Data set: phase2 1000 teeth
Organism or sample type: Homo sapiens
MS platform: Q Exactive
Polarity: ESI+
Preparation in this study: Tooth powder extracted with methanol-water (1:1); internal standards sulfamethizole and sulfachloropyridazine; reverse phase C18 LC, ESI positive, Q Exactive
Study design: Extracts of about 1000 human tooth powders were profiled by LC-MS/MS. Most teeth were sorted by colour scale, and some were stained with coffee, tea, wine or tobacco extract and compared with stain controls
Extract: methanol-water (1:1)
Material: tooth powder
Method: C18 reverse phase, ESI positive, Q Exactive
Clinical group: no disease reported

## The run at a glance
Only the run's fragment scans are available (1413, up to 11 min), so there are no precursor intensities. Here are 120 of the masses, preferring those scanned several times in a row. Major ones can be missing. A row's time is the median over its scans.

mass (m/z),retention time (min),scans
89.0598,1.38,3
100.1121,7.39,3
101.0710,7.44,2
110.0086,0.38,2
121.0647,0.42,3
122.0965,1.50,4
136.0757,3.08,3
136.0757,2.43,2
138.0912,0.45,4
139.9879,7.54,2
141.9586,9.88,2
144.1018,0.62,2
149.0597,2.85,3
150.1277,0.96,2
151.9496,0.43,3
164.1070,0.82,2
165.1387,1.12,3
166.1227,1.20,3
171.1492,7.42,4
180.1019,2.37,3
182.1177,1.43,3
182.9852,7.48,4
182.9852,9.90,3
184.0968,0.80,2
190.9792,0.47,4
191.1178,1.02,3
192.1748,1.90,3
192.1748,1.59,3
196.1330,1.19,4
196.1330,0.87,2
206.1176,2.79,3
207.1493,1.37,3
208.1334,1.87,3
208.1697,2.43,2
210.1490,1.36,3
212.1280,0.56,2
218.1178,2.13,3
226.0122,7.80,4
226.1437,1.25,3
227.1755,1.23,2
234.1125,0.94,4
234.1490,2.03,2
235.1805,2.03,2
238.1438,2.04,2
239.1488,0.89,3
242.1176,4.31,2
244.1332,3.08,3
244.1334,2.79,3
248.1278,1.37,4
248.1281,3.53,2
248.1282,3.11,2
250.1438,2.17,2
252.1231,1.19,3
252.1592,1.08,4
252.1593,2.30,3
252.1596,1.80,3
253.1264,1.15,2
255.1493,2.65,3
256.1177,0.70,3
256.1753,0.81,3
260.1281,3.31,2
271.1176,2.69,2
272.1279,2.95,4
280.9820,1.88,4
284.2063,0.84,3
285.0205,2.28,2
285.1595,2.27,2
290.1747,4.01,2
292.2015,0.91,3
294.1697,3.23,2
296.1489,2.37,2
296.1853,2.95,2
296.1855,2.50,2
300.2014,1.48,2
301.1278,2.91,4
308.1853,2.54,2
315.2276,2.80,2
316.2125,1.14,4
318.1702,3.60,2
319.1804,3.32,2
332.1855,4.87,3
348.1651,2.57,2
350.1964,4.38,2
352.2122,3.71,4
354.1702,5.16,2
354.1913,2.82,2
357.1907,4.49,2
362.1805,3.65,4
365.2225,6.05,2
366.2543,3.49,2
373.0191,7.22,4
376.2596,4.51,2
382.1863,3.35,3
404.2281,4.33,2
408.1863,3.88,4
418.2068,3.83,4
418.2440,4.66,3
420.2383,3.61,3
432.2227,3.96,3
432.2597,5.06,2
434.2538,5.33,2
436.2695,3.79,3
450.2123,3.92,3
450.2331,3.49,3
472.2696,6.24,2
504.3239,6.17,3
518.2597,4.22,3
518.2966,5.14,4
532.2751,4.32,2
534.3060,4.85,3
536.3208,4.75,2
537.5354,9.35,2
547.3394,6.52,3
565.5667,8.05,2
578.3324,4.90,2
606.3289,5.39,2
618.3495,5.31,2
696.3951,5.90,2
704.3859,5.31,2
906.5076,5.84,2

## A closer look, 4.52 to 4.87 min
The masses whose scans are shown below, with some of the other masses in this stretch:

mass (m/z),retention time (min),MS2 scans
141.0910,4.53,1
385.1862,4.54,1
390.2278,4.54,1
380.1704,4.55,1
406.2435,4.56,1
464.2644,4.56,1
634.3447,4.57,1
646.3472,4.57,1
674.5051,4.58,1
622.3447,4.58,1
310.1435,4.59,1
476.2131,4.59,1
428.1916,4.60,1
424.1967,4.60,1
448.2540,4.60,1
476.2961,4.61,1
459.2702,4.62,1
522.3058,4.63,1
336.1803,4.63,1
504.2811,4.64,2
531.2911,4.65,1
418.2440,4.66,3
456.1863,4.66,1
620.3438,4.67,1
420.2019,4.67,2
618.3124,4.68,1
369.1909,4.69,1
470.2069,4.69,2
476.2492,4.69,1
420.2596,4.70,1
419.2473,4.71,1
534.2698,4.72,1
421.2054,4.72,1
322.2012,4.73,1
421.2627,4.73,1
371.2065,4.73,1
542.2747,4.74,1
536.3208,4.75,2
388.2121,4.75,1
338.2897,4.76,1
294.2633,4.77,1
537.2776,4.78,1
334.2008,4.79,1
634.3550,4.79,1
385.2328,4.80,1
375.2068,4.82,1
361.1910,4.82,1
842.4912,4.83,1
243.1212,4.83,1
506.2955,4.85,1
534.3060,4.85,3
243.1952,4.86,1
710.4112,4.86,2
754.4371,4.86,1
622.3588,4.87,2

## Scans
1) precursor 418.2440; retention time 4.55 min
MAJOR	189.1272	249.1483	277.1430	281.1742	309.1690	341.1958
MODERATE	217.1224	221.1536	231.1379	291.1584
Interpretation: Assigned ions: 341.1958 C18H29O6+, 309.1690 C17H25O5+. C20H36NO8+; most likely C20H32O8 as [M+NH4]+. No structure assigned.

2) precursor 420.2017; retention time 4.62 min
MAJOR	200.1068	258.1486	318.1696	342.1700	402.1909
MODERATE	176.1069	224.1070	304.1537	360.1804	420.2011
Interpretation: Fragment formulas: 342.1700 C20H24NO4+, 318.1696 C18H24NO4+, 200.1068 C13H14NO+. C22H30NO7+; most likely C22H29NO7 as [M+H]+. No structure assigned.

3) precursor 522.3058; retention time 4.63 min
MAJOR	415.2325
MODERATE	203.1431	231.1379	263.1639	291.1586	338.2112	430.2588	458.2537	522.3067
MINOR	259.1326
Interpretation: Ion formula probably C28H44NO8+.

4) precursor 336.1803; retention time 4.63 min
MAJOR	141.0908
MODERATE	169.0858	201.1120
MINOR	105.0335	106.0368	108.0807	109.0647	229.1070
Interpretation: Ion formula probably C18H26NO5+.

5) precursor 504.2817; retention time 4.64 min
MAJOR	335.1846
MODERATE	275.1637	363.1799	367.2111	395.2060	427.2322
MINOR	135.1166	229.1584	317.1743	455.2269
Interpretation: Fragments with one fitting formula: 135.1166 C10H15+.

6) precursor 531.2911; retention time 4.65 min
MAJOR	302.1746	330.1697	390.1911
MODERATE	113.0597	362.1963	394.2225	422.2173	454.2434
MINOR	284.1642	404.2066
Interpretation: Fragments with one fitting formula: 113.0597 C6H9O2+.

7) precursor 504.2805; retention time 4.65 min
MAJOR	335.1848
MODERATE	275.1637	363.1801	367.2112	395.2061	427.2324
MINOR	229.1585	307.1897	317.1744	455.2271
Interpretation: Ion formula probably C24H42NO10+. A better scan would help confirm this. Some main peaks are unassigned, so the spectrum may be mixed.

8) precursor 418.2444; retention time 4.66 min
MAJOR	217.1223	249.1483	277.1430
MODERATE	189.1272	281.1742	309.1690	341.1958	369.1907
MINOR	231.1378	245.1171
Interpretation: C20H36NO8+; most likely C20H32O8 as [M+NH4]+. No structure assigned.

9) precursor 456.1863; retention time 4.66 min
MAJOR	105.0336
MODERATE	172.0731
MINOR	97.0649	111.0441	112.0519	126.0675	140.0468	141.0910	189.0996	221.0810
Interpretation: Candidate ion formulas, none certain: C21H30NO10+, score 0.88. Top candidate: [M+NH4]+ of C21H26O10. Fragments with one fitting formula: 141.0910 C8H13O2+, 97.0649 C6H9O+.

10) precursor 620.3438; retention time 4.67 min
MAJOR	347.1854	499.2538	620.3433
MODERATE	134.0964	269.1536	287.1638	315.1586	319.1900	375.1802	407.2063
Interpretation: Ion formula probably C33H50NO10+. A better scan would help confirm this.

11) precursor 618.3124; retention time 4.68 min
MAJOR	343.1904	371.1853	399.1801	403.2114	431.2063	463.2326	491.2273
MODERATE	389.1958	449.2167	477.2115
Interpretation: Unassigned.

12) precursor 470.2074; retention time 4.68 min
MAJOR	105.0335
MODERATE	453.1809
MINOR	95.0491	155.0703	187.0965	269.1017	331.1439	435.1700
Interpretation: Ion formula probably C28H28N3O4+.

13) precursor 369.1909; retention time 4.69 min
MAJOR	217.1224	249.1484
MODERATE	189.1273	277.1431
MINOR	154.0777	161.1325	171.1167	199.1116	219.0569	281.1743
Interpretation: C19H29O7+; most likely C19H28O7 as [M+H]+. No structure assigned.

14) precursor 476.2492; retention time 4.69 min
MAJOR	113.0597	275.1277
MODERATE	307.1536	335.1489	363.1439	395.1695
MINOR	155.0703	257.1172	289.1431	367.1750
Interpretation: Fragments with one fitting formula: 155.0703 C8H11O3+, 113.0597 C6H9O2+.

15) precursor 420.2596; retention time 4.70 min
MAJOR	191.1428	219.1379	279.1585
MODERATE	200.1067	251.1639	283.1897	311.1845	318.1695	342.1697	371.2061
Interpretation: Unassigned.

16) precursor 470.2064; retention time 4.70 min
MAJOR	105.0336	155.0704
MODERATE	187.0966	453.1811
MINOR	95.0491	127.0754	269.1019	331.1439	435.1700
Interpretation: Ion formula probably C28H28N3O4+.

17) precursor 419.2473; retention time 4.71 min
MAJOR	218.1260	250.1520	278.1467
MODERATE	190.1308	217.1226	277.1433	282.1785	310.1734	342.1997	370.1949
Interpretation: Ion formula probably C20H36NO8+. The selected precursor is its M+1 isotope peak.

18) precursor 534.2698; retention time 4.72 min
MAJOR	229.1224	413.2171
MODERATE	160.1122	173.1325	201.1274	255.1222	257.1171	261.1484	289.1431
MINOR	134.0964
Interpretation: Ion formula probably C28H40NO9+.

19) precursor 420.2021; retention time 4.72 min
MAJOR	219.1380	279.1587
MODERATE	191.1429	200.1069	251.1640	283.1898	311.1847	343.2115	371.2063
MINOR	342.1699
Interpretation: Ion formula probably C22H30NO7+.

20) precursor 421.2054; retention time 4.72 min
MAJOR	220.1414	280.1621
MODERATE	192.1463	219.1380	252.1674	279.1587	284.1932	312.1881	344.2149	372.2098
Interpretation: Ion formula probably C22H30NO7+. The selected precursor is its M+1 isotope peak.

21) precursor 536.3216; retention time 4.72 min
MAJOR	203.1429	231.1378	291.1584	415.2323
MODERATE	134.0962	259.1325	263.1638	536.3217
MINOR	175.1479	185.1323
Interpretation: C29H46NO8+; most likely C29H42O8 as [M+NH4]+. No structure assigned. A better scan would help confirm this.

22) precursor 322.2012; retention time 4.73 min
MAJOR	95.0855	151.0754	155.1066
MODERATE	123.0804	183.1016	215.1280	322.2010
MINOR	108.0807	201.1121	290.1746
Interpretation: Peaks explained: 155.1066 C9H15O2+, 151.0754 C9H11O2+, 95.0855 C7H11+. Composition C18H28NO4+; not identified further.

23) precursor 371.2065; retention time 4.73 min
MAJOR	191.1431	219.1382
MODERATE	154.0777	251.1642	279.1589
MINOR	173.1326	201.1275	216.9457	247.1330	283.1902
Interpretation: Ion formula probably C19H31O7+.

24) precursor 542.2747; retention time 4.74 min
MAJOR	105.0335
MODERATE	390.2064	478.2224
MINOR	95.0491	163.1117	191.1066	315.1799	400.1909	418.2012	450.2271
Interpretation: Ion formula probably C28H41NNaO8+. This ion alone may not settle the call.

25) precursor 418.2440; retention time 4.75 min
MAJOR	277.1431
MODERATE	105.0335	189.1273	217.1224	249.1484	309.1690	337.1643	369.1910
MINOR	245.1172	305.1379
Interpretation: C20H36NO8+; most likely C20H32O8 as [M+NH4]+. No structure assigned.

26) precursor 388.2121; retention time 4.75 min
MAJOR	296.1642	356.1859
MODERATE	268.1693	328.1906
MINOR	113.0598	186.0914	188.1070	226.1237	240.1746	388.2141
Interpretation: C22H30NO5+; most likely C22H29NO5 as [M+H]+. No structure assigned.

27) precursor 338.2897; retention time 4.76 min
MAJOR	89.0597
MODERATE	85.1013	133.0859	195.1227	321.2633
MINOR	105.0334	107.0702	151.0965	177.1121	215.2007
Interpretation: C17H40NO5+; most likely C17H36O5 as [M+NH4]+. No structure assigned. Class: Organooxygen compounds.
Possible structures for C17H36O5 [M+NH4]+ (probability):
  2-[2-[2-(2-nonoxyethoxy)ethoxy]ethoxy]ethanol, CCCCCCCCCOCCOCCOCCOCCO, p=0.34
  2-[2-[2-[2-(7-methyloctoxy)ethoxy]ethoxy]ethoxy]ethanol, CC(C)CCCCCCOCCOCCOCCOCCO, p=0.06
  other, p=0.60

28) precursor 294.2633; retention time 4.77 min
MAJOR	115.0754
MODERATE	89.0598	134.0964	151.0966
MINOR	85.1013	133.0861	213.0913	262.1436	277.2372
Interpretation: Fragments with one fitting formula: 151.0966 C6H15O4+, 89.0598 C4H9O2+, 85.1013 C6H13+. Often a marker: 89.0598 (polyethylene glycol unit); isomers are possible.

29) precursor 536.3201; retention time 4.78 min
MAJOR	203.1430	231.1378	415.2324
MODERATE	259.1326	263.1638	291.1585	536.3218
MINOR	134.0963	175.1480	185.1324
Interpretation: Ion formula probably C29H46NO8+. A better scan would help confirm this.

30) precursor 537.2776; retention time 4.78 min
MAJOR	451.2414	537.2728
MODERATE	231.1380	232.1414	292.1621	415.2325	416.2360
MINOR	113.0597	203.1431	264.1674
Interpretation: Fragments with one fitting formula: 113.0597 C6H9O2+.

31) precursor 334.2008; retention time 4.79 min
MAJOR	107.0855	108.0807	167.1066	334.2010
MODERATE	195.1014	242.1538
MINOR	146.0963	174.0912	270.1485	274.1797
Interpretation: Assigned ions: 167.1066 C10H15O2+, 107.0855 C8H11+. Composition C19H28NO4+; not identified further.

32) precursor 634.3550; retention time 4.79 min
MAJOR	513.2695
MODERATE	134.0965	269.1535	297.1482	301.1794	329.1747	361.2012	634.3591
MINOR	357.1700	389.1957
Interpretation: Fragments with one fitting formula: 134.0965 C9H12N+.

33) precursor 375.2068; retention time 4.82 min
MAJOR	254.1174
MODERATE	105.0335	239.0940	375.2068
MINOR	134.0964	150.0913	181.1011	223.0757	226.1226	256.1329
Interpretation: Peaks explained: 254.1174 C16H16NO2+, 226.1226 C15H16NO+, 134.0964 C9H12N+, 105.0335 C7H5O+. C24H27N2O2+; most likely C24H26N2O2 as [M+H]+. No structure assigned.

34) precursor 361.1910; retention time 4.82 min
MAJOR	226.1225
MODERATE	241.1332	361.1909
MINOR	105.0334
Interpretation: C23H25N2O2+; most likely C23H24N2O2 as [M+H]+. No structure assigned.

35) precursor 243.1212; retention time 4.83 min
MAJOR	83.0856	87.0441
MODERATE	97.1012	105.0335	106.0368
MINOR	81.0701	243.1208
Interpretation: Fragments with one fitting formula: 97.1012 C7H13+, 87.0441 C4H7O2+, 83.0856 C6H11+.

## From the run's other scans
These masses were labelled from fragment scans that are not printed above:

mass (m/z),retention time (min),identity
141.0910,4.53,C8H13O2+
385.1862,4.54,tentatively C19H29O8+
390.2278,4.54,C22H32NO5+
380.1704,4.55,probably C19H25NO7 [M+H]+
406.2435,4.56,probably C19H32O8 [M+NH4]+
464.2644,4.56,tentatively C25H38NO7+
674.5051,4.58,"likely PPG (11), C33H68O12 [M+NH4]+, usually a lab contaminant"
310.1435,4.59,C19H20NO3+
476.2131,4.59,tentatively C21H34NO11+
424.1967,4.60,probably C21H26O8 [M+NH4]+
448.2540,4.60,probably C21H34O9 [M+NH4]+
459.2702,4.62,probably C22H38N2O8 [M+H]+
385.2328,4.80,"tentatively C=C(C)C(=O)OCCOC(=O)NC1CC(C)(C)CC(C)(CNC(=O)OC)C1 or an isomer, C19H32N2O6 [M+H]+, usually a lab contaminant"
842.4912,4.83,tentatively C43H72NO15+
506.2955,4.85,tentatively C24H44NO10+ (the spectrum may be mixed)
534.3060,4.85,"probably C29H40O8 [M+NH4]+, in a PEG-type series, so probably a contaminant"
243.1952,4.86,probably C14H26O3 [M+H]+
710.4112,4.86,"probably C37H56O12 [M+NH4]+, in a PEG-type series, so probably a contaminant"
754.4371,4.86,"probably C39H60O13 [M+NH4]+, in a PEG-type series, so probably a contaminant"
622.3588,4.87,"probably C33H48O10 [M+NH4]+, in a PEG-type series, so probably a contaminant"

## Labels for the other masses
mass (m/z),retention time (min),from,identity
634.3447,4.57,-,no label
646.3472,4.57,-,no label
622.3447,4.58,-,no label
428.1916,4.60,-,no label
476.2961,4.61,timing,probably [M+NH4]+ of the molecule that gives 459.2702 (C22H38N2O8)
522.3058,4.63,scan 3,tentatively C28H44NO8+
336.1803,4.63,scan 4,tentatively C18H26NO5+
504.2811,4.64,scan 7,tentatively C24H42NO10+ (the spectrum may be mixed)
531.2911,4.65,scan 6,no label
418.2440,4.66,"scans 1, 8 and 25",probably C20H32O8 [M+NH4]+
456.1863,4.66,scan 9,no label
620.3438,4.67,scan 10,tentatively C33H50NO10+
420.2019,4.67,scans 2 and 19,probably C22H29NO7 [M+H]+
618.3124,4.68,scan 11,no label
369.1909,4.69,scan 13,probably C19H28O7 [M+H]+
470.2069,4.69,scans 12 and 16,tentatively C28H28N3O4+
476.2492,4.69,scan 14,no label
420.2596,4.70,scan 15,no label
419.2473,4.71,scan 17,perhaps an isotope peak of C20H36NO8+
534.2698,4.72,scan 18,tentatively C28H40NO9+
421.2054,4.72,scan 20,perhaps an isotope peak of C22H30NO7+
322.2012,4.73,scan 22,C18H28NO4+
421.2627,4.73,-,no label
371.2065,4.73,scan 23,tentatively C19H31O7+
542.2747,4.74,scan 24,tentatively C28H41NNaO8+
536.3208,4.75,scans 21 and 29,probably C29H42O8 [M+NH4]+
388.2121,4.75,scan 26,probably C22H29NO5 [M+H]+
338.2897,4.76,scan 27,probably C17H36O5 [M+NH4]+
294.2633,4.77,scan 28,no label
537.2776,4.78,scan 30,no label
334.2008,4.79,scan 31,C19H28NO4+
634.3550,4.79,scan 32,no label
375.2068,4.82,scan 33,probably C24H26N2O2 [M+H]+
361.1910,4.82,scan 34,probably C23H24N2O2 [M+H]+
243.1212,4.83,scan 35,no label

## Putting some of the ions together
- At 4.62 min, 2 masses probably come from one molecule, C22H38N2O8: 459.2702 [M+H]+ and 476.2961 [M+NH4]+.